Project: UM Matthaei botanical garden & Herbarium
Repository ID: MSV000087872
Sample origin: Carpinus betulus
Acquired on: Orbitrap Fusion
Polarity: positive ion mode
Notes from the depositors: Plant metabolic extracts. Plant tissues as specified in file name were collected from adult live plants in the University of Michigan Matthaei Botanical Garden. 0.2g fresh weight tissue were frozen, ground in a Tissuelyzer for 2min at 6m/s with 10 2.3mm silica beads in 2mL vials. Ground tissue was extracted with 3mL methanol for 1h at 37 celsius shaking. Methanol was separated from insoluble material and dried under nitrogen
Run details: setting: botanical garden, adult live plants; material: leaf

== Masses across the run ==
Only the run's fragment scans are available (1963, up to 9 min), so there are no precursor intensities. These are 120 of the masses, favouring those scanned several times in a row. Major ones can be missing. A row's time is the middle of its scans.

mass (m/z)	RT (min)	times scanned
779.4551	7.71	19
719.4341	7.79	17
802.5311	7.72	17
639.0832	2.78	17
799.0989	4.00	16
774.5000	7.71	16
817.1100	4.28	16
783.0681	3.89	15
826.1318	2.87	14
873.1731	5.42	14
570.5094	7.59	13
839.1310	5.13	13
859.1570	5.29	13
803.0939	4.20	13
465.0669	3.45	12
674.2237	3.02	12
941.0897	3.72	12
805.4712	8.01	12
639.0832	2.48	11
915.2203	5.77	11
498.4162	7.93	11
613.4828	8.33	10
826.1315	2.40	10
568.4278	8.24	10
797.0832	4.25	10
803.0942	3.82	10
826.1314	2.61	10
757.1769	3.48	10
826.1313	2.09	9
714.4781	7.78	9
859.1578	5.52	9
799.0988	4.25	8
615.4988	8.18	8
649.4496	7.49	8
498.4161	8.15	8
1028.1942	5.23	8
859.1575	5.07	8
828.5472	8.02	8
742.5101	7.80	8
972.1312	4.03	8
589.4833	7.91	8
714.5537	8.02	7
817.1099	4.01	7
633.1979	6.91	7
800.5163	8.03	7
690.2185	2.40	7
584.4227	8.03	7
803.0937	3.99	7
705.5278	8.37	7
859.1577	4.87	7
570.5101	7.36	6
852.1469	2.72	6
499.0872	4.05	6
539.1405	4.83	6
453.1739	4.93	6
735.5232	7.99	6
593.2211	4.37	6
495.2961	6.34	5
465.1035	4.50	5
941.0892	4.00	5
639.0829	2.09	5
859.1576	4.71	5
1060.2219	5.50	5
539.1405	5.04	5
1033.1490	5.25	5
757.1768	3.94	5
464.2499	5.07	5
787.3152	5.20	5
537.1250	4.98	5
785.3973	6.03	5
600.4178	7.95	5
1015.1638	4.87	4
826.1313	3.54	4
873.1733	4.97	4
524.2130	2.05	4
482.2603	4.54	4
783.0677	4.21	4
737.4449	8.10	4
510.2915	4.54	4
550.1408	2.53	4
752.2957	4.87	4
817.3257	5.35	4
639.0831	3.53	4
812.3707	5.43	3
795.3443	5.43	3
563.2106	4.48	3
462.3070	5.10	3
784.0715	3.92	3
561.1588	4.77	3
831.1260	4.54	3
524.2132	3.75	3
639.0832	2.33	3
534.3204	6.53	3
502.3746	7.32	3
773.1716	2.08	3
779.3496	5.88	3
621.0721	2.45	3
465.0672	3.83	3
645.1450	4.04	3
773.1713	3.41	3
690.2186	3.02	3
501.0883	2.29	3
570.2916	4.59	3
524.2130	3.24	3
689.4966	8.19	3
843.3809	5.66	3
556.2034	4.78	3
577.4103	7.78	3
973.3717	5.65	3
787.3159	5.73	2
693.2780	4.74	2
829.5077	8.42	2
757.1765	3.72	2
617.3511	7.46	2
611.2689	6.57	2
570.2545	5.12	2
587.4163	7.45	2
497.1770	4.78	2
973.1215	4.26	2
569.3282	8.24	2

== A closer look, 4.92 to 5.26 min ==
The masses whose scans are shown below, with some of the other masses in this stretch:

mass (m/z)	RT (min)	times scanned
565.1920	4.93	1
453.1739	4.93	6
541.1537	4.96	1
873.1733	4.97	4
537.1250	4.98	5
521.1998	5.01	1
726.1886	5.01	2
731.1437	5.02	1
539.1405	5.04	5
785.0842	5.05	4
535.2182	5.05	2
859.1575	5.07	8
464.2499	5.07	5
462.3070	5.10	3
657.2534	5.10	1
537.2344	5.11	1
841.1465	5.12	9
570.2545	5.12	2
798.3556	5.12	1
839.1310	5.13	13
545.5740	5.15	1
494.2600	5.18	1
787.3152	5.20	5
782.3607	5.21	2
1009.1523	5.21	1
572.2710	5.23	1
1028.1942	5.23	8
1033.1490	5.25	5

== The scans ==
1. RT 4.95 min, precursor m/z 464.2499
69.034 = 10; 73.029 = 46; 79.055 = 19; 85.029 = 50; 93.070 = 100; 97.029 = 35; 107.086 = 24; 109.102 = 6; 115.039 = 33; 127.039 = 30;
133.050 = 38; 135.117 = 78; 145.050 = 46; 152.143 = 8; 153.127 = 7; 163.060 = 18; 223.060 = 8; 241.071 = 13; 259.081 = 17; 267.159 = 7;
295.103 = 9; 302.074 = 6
Likely formula C21H34O10 ([M+NH4]+, ion C21H38NO10+). Confidence 0.98. Likely class: Prenol lipids.
Candidates for C21H34O10 [M+NH4]+, with the chance of each: CC1(C)C2CC=C(COC3OC(COC4OCC(O)(CO)C4O)C(O)C(O)C3O)C1C2, p=7%; CC1(C)C2CC=C(COC3OC(COC4OC(CO)C(O)C4O)C(O)C(O)C3O)C1C2, p=6%; CC1(C)C2C=C(COC3OC(COC4OCC(O)(CO)C4O)C(O)C(O)C3O)CC1C2, p=6%; CC1(C)C2CC=C(COC3OC(COC4OCC(O)C(O)C4O)C(O)C(O)C3O)C1C2, p=5%; none of these, p=76%

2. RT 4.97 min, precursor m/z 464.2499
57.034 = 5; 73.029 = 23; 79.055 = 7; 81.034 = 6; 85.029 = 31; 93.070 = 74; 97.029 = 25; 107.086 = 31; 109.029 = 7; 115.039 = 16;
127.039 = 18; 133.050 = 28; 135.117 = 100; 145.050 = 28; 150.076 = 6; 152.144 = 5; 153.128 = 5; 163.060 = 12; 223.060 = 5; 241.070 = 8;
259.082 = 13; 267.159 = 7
Likely formula C21H34O10 ([M+NH4]+, ion C21H38NO10+). Confidence 0.97. Likely class: Prenol lipids.
Candidates for C21H34O10 [M+NH4]+, with the chance of each: CC1(C)C2CC=C(COC3OC(COC4OCC(O)(CO)C4O)C(O)C(O)C3O)C1C2, p=7%; CC1(C)C2CC=C(COC3OC(COC4OC(CO)C(O)C4O)C(O)C(O)C3O)C1C2, p=6%; CC1(C)C2C=C(COC3OC(COC4OCC(O)(CO)C4O)C(O)C(O)C3O)CC1C2, p=6%; CC1(C)C2CC=C(COC3OC(COC4OCC(O)C(O)C4O)C(O)C(O)C3O)C1C2, p=5%; none of these, p=76%

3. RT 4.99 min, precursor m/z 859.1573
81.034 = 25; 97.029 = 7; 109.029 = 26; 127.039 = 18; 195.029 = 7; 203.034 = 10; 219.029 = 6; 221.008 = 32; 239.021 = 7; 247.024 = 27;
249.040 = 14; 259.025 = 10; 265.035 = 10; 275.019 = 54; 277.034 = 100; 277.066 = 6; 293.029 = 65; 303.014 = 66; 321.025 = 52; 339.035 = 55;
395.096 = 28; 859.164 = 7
Best ion formula, uncertain: C38H35O23+. Confidence 0.59.

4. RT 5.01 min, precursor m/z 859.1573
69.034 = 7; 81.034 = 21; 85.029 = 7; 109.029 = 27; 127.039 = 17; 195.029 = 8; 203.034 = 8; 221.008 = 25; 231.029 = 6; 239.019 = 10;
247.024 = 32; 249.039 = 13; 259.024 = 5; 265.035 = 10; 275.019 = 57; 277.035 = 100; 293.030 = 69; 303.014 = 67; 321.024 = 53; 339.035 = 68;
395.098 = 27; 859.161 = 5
Best ion formula, uncertain: C38H35O23+. Confidence 0.59.

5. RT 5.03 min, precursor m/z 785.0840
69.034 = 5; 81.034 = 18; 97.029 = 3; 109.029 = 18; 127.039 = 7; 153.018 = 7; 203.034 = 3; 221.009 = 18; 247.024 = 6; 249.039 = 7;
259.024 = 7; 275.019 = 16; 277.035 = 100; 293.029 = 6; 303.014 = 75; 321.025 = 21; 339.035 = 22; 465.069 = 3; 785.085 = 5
Likely formula C34H24O22 ([M+H]+, ion C34H25O22+). Confidence 0.83. Likely class: Tannins.

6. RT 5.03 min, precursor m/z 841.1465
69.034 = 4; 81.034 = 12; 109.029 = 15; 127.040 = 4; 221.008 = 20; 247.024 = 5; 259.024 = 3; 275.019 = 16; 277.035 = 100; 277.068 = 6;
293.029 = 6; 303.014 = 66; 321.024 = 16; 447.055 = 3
Best ion formula, uncertain: C38H33O22+. Confidence 0.64.

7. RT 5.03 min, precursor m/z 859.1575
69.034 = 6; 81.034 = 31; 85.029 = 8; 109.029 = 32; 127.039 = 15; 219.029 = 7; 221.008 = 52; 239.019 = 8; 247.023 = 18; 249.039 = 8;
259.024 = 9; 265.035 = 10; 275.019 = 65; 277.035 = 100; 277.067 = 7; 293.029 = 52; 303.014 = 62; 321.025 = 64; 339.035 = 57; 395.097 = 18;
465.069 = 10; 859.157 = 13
Best ion formula, uncertain: C38H35O23+. Confidence 0.59.

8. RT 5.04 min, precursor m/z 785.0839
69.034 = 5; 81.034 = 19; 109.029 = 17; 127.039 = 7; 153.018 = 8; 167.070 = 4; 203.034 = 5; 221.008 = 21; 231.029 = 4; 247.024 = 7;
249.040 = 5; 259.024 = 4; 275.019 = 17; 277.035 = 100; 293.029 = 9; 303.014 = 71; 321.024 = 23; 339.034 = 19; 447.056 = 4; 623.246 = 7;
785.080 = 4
Likely formula C34H24O22 ([M+H]+, ion C34H25O22+). Confidence 0.83. Likely class: Tannins.

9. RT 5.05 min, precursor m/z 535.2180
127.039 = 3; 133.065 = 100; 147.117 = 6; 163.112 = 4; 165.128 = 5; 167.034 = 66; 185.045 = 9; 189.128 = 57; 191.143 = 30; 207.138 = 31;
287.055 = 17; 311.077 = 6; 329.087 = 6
The ion is C27H35O11+. Confidence 0.94.

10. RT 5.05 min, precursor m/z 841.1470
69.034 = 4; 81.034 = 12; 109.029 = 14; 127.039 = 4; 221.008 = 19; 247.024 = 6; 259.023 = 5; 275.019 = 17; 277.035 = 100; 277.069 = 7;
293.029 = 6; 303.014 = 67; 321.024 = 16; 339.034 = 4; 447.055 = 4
Best ion formula, uncertain: C38H33O22+. Confidence 0.64.

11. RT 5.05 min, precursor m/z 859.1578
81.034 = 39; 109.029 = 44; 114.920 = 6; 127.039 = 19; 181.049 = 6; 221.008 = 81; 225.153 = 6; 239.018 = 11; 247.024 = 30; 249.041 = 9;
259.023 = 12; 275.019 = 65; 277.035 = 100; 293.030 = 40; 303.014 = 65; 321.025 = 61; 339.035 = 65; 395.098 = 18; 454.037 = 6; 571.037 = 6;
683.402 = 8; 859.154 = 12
Best ion formula, uncertain: C38H35O23+. Confidence 0.59.

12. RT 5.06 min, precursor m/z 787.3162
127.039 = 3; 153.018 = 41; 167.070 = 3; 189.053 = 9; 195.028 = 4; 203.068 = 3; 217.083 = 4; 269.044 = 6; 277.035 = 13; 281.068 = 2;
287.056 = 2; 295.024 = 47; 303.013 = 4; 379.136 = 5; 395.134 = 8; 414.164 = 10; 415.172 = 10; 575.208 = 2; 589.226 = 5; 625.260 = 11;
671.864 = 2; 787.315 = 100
Best ion formula, uncertain: C38H52NaO16+. Confidence 0.51.

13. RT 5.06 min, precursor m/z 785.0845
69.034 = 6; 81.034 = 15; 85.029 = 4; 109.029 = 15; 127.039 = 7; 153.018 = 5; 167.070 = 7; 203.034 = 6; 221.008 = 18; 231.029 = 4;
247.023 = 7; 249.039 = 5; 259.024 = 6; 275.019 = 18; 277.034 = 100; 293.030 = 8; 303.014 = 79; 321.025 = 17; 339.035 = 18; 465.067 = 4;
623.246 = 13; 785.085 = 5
Likely formula C34H24O22 ([M+H]+, ion C34H25O22+). Confidence 0.82.

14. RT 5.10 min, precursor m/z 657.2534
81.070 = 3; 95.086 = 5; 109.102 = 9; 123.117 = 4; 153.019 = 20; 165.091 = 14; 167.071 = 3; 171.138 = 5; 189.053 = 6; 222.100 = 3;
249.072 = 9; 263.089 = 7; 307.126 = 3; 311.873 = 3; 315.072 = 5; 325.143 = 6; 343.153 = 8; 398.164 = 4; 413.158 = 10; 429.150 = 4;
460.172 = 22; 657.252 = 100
Best ion formula, uncertain: C32H42NaO13+. A better scan would help confirm this. Confidence 0.80.

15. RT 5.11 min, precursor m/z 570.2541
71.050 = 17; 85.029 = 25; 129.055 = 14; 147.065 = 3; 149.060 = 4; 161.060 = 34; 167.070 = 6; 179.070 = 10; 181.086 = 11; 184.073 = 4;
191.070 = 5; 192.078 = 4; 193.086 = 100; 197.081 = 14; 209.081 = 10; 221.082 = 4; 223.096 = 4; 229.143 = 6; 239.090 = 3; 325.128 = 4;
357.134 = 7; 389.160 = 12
Likely formula C27H36O12 ([M+NH4]+, ion C27H40NO12+). Confidence 0.99.

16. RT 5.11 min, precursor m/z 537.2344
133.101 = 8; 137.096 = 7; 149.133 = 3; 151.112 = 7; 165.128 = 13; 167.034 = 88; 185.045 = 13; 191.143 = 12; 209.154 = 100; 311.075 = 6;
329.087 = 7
Likely formula C27H36O11 ([M+H]+, ion C27H37O11+). Confidence 0.73.

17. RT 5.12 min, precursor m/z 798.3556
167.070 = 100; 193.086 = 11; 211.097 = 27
Likely formula C38H52O17 ([M+NH4]+, ion C38H56NO17+). Confidence 0.84.

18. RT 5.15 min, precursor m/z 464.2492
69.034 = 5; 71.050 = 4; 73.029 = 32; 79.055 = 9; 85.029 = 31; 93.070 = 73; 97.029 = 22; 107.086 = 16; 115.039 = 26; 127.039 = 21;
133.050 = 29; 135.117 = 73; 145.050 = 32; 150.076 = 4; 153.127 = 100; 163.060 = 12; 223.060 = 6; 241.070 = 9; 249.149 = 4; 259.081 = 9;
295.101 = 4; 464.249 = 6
Likely formula C21H34O10 ([M+NH4]+, ion C21H38NO10+). Confidence 0.99.

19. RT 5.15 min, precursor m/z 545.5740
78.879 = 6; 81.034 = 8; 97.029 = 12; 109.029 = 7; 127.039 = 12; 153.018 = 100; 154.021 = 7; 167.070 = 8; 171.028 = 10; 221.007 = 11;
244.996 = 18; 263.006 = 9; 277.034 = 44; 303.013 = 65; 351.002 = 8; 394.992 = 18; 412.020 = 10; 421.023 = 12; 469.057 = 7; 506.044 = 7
Small ions: 109.029 C6H5O2+, 97.029 C5H5O2+, 81.034 C5H5O+.

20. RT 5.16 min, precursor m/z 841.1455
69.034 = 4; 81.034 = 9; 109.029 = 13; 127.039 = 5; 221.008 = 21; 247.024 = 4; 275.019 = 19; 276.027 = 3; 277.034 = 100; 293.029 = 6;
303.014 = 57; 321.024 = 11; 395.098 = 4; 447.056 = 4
Best ion formula, uncertain: C38H33O22+. Confidence 0.64.

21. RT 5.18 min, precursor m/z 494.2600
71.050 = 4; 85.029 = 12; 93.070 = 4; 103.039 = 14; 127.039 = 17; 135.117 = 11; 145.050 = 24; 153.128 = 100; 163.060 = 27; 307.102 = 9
Likely formula C22H36O11 ([M+NH4]+, ion C22H40NO11+). Confidence 0.99.

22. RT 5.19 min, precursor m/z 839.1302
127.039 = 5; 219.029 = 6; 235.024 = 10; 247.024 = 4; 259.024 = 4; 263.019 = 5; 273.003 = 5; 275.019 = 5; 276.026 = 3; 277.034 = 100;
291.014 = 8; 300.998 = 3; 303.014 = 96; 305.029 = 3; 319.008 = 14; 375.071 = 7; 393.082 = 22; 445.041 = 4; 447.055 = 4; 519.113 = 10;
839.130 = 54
Likely formula C38H30O22 ([M+H]+, ion C38H31O22+). Confidence 0.75. Likely class: Tannins.

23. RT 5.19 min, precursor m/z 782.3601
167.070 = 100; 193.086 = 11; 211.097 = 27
Best ion formula, uncertain: C38H56NO16+. Confidence 0.67.

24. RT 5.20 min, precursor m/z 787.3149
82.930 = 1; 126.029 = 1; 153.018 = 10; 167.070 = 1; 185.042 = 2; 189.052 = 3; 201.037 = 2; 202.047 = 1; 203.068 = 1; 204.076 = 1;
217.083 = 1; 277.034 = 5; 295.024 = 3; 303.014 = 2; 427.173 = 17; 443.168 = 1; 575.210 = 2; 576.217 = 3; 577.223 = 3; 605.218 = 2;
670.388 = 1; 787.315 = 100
Best ion formula, uncertain: C38H52NaO16+. Confidence 0.83.

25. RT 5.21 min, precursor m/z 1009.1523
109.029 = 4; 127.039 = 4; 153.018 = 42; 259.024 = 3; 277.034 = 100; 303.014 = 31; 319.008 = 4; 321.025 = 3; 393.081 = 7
Best ion formula, uncertain: C45H37O27+. Another ion of the same compound would help confirm this. Confidence 0.60.

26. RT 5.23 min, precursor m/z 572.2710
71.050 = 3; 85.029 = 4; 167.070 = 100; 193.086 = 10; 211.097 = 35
Likely formula C27H38O12 ([M+NH4]+, ion C27H42NO12+). Confidence 0.98.

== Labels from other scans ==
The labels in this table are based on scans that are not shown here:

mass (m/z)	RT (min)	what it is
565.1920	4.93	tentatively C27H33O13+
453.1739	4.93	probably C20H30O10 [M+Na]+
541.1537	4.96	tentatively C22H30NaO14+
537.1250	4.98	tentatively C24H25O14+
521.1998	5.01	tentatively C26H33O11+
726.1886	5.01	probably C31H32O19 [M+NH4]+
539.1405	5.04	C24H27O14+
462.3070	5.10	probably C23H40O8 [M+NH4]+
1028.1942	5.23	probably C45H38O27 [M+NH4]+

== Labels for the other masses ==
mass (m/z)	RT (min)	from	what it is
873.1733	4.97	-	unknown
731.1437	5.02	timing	probably [M+Na]+ of the molecule that gives 726.1886 (C31H32O19)
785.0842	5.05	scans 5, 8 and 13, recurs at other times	probably C34H24O22 [M+H]+ (perhaps background, or a peak's tail)
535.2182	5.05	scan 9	C27H35O11+
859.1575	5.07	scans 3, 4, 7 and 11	tentatively C38H35O23+
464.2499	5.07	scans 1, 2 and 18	probably C21H34O10 [M+NH4]+
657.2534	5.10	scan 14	tentatively C32H42NaO13+
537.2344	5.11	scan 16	probably C27H36O11 [M+H]+
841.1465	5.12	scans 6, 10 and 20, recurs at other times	tentatively C38H33O22+ (perhaps background, or a peak's tail)
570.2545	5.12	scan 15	probably C27H36O12 [M+NH4]+
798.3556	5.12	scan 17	probably C38H52O17 [M+NH4]+
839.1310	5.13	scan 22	probably C38H30O22 [M+H]+
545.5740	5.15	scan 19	unknown
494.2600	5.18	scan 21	probably C22H36O11 [M+NH4]+
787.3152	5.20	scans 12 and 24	tentatively C38H52NaO16+
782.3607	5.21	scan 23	tentatively C38H56NO16+
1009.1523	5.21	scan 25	tentatively C45H37O27+
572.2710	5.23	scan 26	probably C27H38O12 [M+NH4]+
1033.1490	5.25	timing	probably [M+Na]+ of the molecule that gives 1028.1942 (C45H38O27)

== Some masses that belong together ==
- At 5.01 min, 2 masses probably come from one molecule, C31H32O19: 726.1886 [M+NH4]+ and 731.1437 [M+Na]+.
- At 5.23 min, 2 masses probably come from one molecule, C45H38O27: 1028.1942 [M+NH4]+ and 1033.1490 [M+Na]+.